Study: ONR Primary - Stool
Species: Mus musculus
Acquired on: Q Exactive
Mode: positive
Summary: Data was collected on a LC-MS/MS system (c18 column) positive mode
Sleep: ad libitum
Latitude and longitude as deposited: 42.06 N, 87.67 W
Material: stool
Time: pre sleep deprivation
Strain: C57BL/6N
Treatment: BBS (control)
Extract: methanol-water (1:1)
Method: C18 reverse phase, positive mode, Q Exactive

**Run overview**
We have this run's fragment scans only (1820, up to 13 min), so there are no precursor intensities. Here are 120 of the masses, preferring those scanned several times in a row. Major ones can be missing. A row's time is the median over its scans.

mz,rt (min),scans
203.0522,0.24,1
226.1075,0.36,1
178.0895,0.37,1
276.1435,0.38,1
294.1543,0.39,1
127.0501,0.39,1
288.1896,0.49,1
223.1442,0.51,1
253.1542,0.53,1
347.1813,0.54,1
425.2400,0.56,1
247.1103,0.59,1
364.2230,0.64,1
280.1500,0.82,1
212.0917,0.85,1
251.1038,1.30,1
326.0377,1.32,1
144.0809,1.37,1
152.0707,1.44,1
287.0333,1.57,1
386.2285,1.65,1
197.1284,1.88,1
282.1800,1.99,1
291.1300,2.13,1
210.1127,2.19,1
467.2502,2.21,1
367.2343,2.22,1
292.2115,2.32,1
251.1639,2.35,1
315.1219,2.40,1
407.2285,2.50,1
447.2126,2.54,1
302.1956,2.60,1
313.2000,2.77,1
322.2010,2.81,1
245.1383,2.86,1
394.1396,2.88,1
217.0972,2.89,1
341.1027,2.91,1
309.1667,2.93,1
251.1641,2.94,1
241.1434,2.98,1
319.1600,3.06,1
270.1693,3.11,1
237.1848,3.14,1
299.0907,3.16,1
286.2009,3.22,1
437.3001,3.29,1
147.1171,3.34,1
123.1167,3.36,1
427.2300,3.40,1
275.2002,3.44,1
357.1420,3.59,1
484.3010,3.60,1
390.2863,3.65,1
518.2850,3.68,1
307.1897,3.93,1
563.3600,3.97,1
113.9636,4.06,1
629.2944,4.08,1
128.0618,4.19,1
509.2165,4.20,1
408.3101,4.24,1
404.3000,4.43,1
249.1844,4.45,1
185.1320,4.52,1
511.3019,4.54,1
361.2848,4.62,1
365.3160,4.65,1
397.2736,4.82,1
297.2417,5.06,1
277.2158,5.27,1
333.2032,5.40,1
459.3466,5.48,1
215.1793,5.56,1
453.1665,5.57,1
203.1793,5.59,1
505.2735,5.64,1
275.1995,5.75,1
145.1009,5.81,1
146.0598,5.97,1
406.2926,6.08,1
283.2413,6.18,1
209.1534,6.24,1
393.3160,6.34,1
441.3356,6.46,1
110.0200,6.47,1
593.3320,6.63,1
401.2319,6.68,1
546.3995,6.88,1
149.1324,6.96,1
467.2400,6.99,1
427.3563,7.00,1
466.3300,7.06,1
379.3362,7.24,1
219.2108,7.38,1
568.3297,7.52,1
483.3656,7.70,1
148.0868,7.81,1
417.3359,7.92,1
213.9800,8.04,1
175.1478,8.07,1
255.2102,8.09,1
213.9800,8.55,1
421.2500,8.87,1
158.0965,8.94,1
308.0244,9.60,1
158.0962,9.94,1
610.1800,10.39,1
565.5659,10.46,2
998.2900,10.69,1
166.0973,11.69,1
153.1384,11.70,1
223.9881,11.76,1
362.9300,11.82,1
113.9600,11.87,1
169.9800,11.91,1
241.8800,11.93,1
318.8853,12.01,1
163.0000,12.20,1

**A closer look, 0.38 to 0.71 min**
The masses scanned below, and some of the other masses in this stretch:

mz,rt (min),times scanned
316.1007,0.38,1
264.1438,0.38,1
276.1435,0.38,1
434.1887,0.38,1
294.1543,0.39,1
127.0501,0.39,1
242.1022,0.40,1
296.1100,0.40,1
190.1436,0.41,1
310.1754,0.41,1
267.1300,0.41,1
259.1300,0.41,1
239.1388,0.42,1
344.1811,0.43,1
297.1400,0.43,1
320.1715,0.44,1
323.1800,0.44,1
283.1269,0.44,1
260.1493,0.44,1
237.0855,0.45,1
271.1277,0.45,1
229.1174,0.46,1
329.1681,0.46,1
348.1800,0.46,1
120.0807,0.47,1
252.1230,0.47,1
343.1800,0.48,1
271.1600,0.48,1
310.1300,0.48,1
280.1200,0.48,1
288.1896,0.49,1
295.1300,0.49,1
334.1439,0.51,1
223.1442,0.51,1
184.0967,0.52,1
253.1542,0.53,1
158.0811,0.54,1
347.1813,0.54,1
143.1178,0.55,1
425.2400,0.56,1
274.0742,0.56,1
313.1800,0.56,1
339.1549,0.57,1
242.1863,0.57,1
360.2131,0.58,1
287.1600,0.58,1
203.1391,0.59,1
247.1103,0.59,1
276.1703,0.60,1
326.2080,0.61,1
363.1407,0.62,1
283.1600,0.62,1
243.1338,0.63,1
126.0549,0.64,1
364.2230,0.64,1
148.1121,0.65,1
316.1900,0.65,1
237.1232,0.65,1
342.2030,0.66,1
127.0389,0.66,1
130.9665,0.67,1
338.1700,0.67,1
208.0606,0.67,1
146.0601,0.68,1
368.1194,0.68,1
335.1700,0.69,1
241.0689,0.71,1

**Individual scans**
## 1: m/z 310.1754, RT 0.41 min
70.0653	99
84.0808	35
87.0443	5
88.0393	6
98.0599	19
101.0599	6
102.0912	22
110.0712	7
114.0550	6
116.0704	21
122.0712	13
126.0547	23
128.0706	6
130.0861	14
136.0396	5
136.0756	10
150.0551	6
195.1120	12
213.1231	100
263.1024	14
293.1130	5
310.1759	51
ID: Likely Pro-Pro-Pro, O=C(O)C1CCCN1C(=O)C1CCCN1C(=O)C1CCCN1 or a close isomer (C15H23N3O4, [M+H]+). Confidence 0.76. Class: Polypeptides.
Peak formulas, by exact mass:
310.1759 C15H24N3O4+ precursor
213.1231 C10H17N2O3+ loss of C5H7NO
195.1120 C10H15N2O2+
150.0551 C8H8NO2+
136.0756 C8H10NO+
136.0396 C7H6NO2+
130.0861 C6H12NO2+
128.0706 C6H10NO2+
126.0547 C6H8NO2+
122.0712 C6H8N3+
116.0704 C5H10NO2+
114.0550 C5H8NO2+
110.0712 C5H8N3+
102.0912 C5H12NO+
101.0599 C5H9O2+
98.0599 C5H8NO+
88.0393 C3H6NO2+
87.0443 C4H7O2+
84.0808 C5H10N+
70.0653 C4H8N+

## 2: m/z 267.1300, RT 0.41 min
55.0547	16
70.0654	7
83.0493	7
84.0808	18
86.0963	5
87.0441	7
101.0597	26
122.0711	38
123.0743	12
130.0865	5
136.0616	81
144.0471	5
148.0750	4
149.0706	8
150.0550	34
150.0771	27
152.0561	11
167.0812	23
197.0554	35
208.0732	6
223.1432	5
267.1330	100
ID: Small ions: 136.0616 C5H6N5+, 130.0865 C6H12NO2+, 101.0597 C5H9O2+, 87.0441 C4H7O2+, 86.0963 C5H12N+, 84.0808 C5H10N+, 83.0493 C5H7O+, 70.0654 C4H8N+, 55.0547 C4H7+. Commonly read as 136.0616 (protonated adenine), 84.0808 (lysine or pipecolate immonium), though other structures fit.

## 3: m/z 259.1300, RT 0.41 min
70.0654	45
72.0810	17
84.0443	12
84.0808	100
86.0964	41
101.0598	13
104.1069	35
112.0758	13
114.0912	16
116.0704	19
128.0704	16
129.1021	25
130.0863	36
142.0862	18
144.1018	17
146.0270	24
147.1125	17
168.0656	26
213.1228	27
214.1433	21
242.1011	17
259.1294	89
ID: Ion formula probably C11H19N2O5+. Confidence 0.80.
Peak formulas, by exact mass:
259.1294 C11H19N2O5+ precursor
242.1011 C11H16NO5+ loss of NH3
213.1228 C10H17N2O3+ loss of CH2O2
168.0656 C8H10NO3+ loss of C3H9NO2
147.1125 C6H15N2O2+
144.1018 C7H14NO2+
142.0862 C7H12NO2+
130.0863 C6H12NO2+
129.1021 C6H13N2O+
128.0704 C6H10NO2+
116.0704 C5H10NO2+
114.0912 C6H12NO+
112.0758 C6H10NO+
104.1069 C5H14NO+
101.0598 C5H9O2+
86.0964 C5H12N+
84.0808 C5H10N+
84.0443 C4H6NO+
72.0810 C4H10N+
70.0654 C4H8N+

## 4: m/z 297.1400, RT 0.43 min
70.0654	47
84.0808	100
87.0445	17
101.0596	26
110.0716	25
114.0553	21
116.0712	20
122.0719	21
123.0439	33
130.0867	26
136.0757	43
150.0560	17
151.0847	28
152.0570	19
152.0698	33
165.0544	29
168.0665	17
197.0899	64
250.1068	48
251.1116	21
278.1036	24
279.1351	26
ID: Small ions: 130.0867 C6H12NO2+, 116.0712 C5H10NO2+, 114.0553 C5H8NO2+, 101.0596 C5H9O2+, 87.0445 C4H7O2+, 84.0808 C5H10N+, 70.0654 C4H8N+. Commonly read as 84.0808 (lysine or pipecolate immonium), 70.0654 (proline immonium), though other structures fit.

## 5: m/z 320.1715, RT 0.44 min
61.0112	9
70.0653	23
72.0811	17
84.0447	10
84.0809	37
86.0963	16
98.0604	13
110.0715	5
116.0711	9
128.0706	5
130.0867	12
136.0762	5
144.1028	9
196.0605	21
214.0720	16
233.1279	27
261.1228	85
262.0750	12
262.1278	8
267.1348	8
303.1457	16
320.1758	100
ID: Neutral losses: NH3 to 303.1457. Small ions: 130.0867 C6H12NO2+, 128.0706 C6H10NO2+, 116.0711 C5H10NO2+, 98.0604 C5H8NO+, 86.0963 C5H12N+, 84.0809 C5H10N+, 84.0447 C4H6NO+, 72.0811 C4H10N+, 70.0653 C4H8N+. Commonly read as 86.0963 (leucine or isoleucine immonium), 84.0809 (lysine or pipecolate immonium), 70.0653 (proline immonium), though other structures fit.

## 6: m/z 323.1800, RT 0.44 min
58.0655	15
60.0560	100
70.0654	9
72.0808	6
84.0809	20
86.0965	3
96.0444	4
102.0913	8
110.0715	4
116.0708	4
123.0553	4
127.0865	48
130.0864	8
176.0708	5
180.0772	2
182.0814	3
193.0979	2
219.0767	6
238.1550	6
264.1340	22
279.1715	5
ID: Ion formula probably C14H23N6O3+. Confidence 0.58.
Peak formulas, by exact mass:
264.1340 C13H18N3O3+ loss of CH5N3
238.1550 C12H20N3O2+ loss of C2H3N3O
219.0767 C11H11N2O3+
176.0708 C10H10NO2+
130.0864 C6H12NO2+
127.0865 C6H11N2O+
116.0708 C5H10NO2+
110.0715 C5H8N3+
102.0913 C5H12NO+
96.0444 C5H6NO+
84.0809 C5H10N+
72.0808 C4H10N+
70.0654 C4H8N+
58.0655 C3H8N+

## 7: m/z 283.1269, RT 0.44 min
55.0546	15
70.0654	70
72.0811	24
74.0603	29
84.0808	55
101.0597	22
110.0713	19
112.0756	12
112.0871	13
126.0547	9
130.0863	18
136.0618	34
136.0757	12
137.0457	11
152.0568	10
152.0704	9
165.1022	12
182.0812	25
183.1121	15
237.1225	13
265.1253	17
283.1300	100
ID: Ion formula probably C13H19N2O5+. A better scan would help confirm this. Confidence 0.66.
Peak formulas, by exact mass:
283.1300 C13H19N2O5+ precursor
237.1225 C12H17N2O3+ loss of CH2O2
183.1121 C9H15N2O2+
182.0812 C9H12NO3+
165.1022 C9H13N2O+
152.0704 C8H10NO2+
136.0757 C8H10NO+
130.0863 C6H12NO2+
126.0547 C6H8NO2+
112.0756 C6H10NO+
101.0597 C5H9O2+
84.0808 C5H10N+
74.0603 C3H8NO+
72.0811 C4H10N+
70.0654 C4H8N+
55.0546 C4H7+

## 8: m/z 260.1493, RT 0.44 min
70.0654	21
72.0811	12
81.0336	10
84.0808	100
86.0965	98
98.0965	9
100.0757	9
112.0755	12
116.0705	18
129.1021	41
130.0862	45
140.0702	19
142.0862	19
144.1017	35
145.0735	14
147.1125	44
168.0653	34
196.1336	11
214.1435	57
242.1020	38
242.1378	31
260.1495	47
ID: Ion formula probably C12H22NO5+. Confidence 0.74.
Peak formulas, by exact mass:
260.1495 C12H22NO5+ precursor
242.1378 C12H20NO4+ loss of H2O
214.1435 C11H20NO3+ loss of CH2O2
196.1336 C11H18NO2+ loss of CH2O2 + H2O
144.1017 C7H14NO2+
142.0862 C7H12NO2+
140.0702 C7H10NO2+
130.0862 C6H12NO2+
116.0705 C5H10NO2+
112.0755 C6H10NO+
100.0757 C5H10NO+
98.0965 C6H12N+
86.0965 C5H12N+
84.0808 C5H10N+
81.0336 C5H5O+
72.0811 C4H10N+
70.0654 C4H8N+

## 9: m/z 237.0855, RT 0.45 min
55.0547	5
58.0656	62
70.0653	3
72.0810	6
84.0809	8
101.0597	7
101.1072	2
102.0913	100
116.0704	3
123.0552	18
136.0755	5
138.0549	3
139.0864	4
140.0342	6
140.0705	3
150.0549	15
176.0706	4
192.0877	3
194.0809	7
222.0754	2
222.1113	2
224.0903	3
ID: Ion formula probably C11H13N2O4+. A better scan would help confirm this.

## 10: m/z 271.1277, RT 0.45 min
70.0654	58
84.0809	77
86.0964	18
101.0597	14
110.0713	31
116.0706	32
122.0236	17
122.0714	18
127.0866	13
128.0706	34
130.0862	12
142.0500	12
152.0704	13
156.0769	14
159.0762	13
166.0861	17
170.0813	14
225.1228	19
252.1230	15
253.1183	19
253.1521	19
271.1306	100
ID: Neutral losses: H2O to 253.1183, CH2O2 to 225.1228. Candidate ion formulas, none certain: C12H19N2O5+ 0.65. Top candidate: [M+H]+ of C12H18N2O5. Under C12H19N2O5+: assigned ions: 253.1183 C12H17N2O4+, 225.1228 C11H17N2O3+, 170.0813 C8H12NO3+, 166.0861 C9H12NO2+, 159.0762 C6H11N2O3+, 152.0704 C8H10NO2+, 142.0500 C6H8NO3+, 130.0862 C6H12NO2+, 128.0706 C6H10NO2+, 127.0866 C6H11N2O+, 122.0236 C6H4NO2+, 116.0706 C5H10NO2+, 101.0597 C5H9O2+, 86.0964 C5H12N+, 84.0809 C5H10N+, 70.0654 C4H8N+. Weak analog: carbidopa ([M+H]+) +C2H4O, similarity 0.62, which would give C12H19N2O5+.

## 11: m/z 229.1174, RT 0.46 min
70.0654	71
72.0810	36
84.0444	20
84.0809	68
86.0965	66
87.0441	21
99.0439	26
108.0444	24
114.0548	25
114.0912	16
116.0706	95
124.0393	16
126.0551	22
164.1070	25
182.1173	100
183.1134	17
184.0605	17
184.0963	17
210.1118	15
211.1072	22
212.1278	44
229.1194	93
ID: Composition C10H17N2O4+; not identified further. Confidence 1.00. Class: Carboxylic acids and derivatives.
Peak formulas, by exact mass:
229.1194 C10H17N2O4+ precursor
211.1072 C10H15N2O3+ loss of H2O
184.0963 C9H14NO3+ loss of CH3NO
184.0605 C8H10NO4+ loss of C2H7N
183.1134 C9H15N2O2+ loss of CH2O2
126.0551 C6H8NO2+
124.0393 C6H6NO2+
116.0706 C5H10NO2+
114.0912 C6H12NO+
114.0548 C5H8NO2+
108.0444 C6H6NO+
99.0439 C5H7O2+
87.0441 C4H7O2+
86.0965 C5H12N+
84.0809 C5H10N+
84.0444 C4H6NO+
72.0810 C4H10N+
70.0654 C4H8N+

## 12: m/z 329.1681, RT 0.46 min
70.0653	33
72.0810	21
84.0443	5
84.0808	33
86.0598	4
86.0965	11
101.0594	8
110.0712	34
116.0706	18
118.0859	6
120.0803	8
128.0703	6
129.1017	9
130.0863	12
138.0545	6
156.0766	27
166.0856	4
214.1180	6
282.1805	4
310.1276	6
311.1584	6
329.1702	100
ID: Neutral losses: H2O to 311.1584. Small ions: 156.0766 C6H10N3O2+, 130.0863 C6H12NO2+, 120.0803 C8H10N+, 118.0859 C5H12NO2+, 116.0706 C5H10NO2+, 110.0712 C5H8N3+, 86.0965 C5H12N+, 86.0598 C4H8NO+, 84.0808 C5H10N+, 84.0443 C4H6NO+, 72.0810 C4H10N+, 70.0653 C4H8N+. Commonly read as 120.0803 (phenylalanine immonium), 110.0712 (histidine immonium), 86.0965 (leucine or isoleucine immonium), though other structures fit.

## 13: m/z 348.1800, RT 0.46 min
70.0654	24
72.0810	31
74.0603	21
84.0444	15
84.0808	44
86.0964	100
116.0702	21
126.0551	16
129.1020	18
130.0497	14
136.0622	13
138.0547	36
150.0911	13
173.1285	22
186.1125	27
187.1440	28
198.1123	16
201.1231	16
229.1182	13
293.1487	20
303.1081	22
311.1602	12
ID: Small ions: 173.1285 C8H17N2O2+, 150.0911 C9H12NO+, 138.0547 C7H8NO2+, 130.0497 C5H8NO3+, 126.0551 C6H8NO2+, 116.0702 C5H10NO2+, 86.0964 C5H12N+, 84.0808 C5H10N+, 84.0444 C4H6NO+, 74.0603 C3H8NO+, 72.0810 C4H10N+, 70.0654 C4H8N+. Commonly read as 86.0964 (leucine or isoleucine immonium), 84.0808 (lysine or pipecolate immonium), 70.0654 (proline immonium), though other structures fit.

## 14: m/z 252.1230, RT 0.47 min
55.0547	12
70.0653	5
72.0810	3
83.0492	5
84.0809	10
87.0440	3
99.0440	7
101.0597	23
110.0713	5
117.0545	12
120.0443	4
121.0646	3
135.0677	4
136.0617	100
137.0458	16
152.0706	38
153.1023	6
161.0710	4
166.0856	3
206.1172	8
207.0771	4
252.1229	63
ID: C13H18NO4+; most likely C13H17NO4 as [M+H]+. No structure assigned.

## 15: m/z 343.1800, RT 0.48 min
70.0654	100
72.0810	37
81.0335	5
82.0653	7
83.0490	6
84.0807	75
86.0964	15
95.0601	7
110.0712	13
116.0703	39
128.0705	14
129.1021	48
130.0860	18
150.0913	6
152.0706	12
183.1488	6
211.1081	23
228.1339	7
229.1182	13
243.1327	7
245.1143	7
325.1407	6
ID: Small ions: 152.0706 C8H10NO2+, 150.0913 C9H12NO+, 129.1021 C6H13N2O+, 128.0705 C6H10NO2+, 116.0703 C5H10NO2+, 110.0712 C5H8N3+, 95.0601 C5H7N2+, 86.0964 C5H12N+, 84.0807 C5H10N+, 83.0490 C5H7O+, 82.0653 C5H8N+, 81.0335 C5H5O+, 72.0810 C4H10N+, 70.0654 C4H8N+. Commonly read as 86.0964 (leucine or isoleucine immonium), 84.0807 (lysine or pipecolate immonium), 70.0654 (proline immonium), though other structures fit. Candidate ion formulas, none certain: C15H27N4O3S+ 0.12.

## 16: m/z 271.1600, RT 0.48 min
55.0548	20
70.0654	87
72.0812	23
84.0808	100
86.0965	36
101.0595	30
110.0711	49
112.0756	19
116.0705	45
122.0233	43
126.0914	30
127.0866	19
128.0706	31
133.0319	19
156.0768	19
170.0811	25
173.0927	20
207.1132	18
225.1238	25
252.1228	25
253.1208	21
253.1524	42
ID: Small ions: 127.0866 C6H11N2O+, 126.0914 C7H12NO+, 112.0756 C6H10NO+, 110.0711 C5H8N3+, 86.0965 C5H12N+, 84.0808 C5H10N+, 72.0812 C4H10N+, 70.0654 C4H8N+, 55.0548 C4H7+. Commonly read as 110.0711 (histidine immonium), 86.0965 (leucine or isoleucine immonium), 84.0808 (lysine or pipecolate immonium), though other structures fit.

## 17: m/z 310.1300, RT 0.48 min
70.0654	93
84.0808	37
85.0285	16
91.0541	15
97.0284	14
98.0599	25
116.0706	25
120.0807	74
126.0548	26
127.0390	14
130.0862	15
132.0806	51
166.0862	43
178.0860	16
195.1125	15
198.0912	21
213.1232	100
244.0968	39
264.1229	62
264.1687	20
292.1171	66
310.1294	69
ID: Ion formula probably C15H20NO6+. Confidence 0.80.
Peak formulas, by exact mass:
310.1294 C15H20NO6+ precursor
292.1171 C15H18NO5+ loss of H2O
264.1229 C14H18NO4+ loss of CH2O2
244.0968 C14H14NO3+
198.0912 C13H12NO+
178.0860 C10H12NO2+
166.0862 C9H12NO2+
132.0806 C9H10N+
130.0862 C6H12NO2+
127.0390 C6H7O3+
126.0548 C6H8NO2+
120.0807 C8H10N+
116.0706 C5H10NO2+
98.0599 C5H8NO+
97.0284 C5H5O2+
91.0541 C7H7+
85.0285 C4H5O2+
84.0808 C5H10N+
70.0654 C4H8N+

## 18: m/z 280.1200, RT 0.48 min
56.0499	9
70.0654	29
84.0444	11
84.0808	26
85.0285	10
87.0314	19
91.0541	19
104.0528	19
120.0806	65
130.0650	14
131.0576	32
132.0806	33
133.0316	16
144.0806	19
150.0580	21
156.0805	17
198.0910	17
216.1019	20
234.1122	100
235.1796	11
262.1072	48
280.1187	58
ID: Likely metal adduct ion. Confidence 0.55.

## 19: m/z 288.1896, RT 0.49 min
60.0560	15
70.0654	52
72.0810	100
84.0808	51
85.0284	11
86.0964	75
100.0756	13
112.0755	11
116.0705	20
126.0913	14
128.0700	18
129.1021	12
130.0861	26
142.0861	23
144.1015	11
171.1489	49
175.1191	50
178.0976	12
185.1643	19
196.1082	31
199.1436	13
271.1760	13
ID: Small ions: 112.0755 C6H10NO+, 86.0964 C5H12N+, 85.0284 C4H5O2+, 84.0808 C5H10N+, 72.0810 C4H10N+, 70.0654 C4H8N+. Commonly read as 86.0964 (leucine or isoleucine immonium), 84.0808 (lysine or pipecolate immonium), 70.0654 (proline immonium), though other structures fit.

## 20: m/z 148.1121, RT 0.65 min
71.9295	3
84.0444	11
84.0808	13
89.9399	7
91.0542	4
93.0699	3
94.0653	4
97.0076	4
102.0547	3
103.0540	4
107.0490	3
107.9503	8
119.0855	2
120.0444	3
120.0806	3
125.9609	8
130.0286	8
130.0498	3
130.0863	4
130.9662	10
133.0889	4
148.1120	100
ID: Composition C10H14N+; not identified further. May be an in-source fragment.

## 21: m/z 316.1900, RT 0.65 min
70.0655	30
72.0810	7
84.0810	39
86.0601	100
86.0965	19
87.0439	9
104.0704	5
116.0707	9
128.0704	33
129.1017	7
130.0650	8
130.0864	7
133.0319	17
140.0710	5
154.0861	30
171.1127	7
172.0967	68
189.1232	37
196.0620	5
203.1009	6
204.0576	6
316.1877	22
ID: Ion formula probably C19H26NO3+. This spectrum alone may not be enough to confirm it. Confidence 0.76.
Structure candidates for C19H25NO3 [M+H]+, most likely first:
O=C(C=CC=CCCCCc1ccc(O)c(O)c1)N1CCCC1 (in silico) (13%)
something else (87%)
Peak formulas, by exact mass:
316.1877 C19H26NO3+ precursor
172.0967 C8H14NO3+
154.0861 C8H12NO2+
140.0710 C7H10NO2+
130.0864 C6H12NO2+
130.0650 C9H8N+
128.0704 C6H10NO2+
116.0707 C5H10NO2+
104.0704 C4H10NO2+
87.0439 C4H7O2+
86.0965 C5H12N+
86.0601 C4H8NO+
84.0810 C5H10N+
72.0810 C4H10N+
70.0655 C4H8N+

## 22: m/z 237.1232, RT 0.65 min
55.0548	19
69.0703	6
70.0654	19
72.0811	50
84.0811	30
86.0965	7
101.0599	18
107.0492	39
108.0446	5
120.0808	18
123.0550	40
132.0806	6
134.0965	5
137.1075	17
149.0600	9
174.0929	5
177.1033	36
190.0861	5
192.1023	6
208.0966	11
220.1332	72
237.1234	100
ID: C12H17N2O3+; most likely C12H16N2O3 as [M+H]+. No structure assigned. A better scan would help confirm this. Confidence 0.71.
Peak formulas, by exact mass:
237.1234 C12H17N2O3+ precursor
208.0966 C11H14NO3+ loss of CH3N
192.1023 C11H14NO2+ loss of CH3NO
190.0861 C11H12NO2+ loss of CH5NO
149.0600 C9H9O2+ loss of C3H8N2O
137.1075 C8H13N2+
134.0965 C9H12N+
132.0806 C9H10N+
123.0550 C6H7N2O+
120.0808 C8H10N+
108.0446 C6H6NO+
107.0492 C7H7O+
101.0599 C5H9O2+
86.0965 C5H12N+
84.0811 C5H10N+
72.0811 C4H10N+
70.0654 C4H8N+
69.0703 C5H9+
55.0548 C4H7+

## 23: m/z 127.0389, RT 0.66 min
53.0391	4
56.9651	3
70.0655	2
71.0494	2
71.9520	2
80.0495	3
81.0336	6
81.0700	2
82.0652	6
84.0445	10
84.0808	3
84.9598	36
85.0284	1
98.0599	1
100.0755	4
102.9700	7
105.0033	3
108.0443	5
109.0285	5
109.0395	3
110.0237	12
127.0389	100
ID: Composition C6H7O3+; not identified further.

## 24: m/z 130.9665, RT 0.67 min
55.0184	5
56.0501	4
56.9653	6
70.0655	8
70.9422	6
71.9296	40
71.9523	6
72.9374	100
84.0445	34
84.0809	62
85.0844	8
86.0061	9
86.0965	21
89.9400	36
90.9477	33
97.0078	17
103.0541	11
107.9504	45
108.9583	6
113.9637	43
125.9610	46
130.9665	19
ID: Likely inorganic or metal-containing ion. Confidence 0.80.

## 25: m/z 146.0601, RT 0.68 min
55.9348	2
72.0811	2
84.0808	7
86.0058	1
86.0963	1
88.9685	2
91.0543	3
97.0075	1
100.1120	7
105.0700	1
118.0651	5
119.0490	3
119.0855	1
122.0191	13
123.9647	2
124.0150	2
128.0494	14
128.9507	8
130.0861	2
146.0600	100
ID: Composition C9H8NO+; not identified further.

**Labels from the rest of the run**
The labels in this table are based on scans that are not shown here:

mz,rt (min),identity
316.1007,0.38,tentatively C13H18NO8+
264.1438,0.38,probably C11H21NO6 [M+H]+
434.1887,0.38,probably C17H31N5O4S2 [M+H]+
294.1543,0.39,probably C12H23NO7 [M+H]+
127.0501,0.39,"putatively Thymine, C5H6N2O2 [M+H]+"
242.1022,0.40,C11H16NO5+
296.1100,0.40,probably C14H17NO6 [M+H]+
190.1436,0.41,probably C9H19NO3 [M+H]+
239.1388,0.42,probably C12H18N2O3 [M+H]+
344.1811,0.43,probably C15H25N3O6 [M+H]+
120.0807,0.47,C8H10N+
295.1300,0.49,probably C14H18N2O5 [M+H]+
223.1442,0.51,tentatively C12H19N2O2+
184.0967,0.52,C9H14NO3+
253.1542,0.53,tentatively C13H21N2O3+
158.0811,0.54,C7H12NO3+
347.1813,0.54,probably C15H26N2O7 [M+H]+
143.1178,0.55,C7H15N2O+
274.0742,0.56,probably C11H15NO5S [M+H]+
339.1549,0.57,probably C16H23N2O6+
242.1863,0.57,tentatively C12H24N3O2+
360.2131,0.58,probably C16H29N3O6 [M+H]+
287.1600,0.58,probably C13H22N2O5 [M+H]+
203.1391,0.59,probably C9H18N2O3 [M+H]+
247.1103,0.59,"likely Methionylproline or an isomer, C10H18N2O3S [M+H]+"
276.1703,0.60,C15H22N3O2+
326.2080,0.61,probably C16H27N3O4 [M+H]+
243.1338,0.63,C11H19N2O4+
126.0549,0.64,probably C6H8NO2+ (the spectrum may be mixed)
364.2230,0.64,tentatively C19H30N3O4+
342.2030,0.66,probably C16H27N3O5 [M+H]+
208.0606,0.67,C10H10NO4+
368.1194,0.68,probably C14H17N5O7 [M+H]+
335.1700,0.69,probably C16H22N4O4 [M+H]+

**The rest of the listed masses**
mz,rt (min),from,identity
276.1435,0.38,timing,probably [M+H-H2O]+ of the molecule that gives 294.1543 (C12H23NO7)
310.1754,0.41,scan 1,"likely Pro-Pro-Pro or an isomer, C15H23N3O4 [M+H]+"
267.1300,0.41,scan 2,unknown
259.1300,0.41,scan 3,tentatively C11H19N2O5+
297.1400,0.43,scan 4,unknown
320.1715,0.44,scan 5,unknown
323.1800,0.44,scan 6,tentatively C14H23N6O3+
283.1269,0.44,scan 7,tentatively C13H19N2O5+
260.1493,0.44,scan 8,tentatively C12H22NO5+
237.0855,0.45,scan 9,tentatively C11H13N2O4+
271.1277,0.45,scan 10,unknown
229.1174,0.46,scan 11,C10H17N2O4+
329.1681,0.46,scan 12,unknown
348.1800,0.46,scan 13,unknown
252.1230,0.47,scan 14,probably C13H17NO4 [M+H]+
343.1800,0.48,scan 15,unknown
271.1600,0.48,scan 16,unknown
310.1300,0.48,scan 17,tentatively C15H20NO6+
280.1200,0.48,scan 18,probably a metal adduct ion
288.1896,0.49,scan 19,unknown
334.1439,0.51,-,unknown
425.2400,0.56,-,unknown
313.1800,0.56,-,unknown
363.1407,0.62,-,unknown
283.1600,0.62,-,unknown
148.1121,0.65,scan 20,probably C10H14N+
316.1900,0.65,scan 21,tentatively C19H26NO3+
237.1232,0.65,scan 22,probably C12H16N2O3 [M+H]+
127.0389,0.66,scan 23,probably C6H7O3+
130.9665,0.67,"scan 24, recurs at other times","probably an inorganic or metal-containing ion (perhaps background, or a peak's tail)"
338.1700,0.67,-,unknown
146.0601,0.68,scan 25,probably C9H8NO+
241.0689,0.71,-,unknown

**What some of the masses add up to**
- At 0.39 min, 2 masses probably come from one molecule, C12H23NO7: 294.1543 [M+H]+ and 276.1435 [M+H-H2O]+.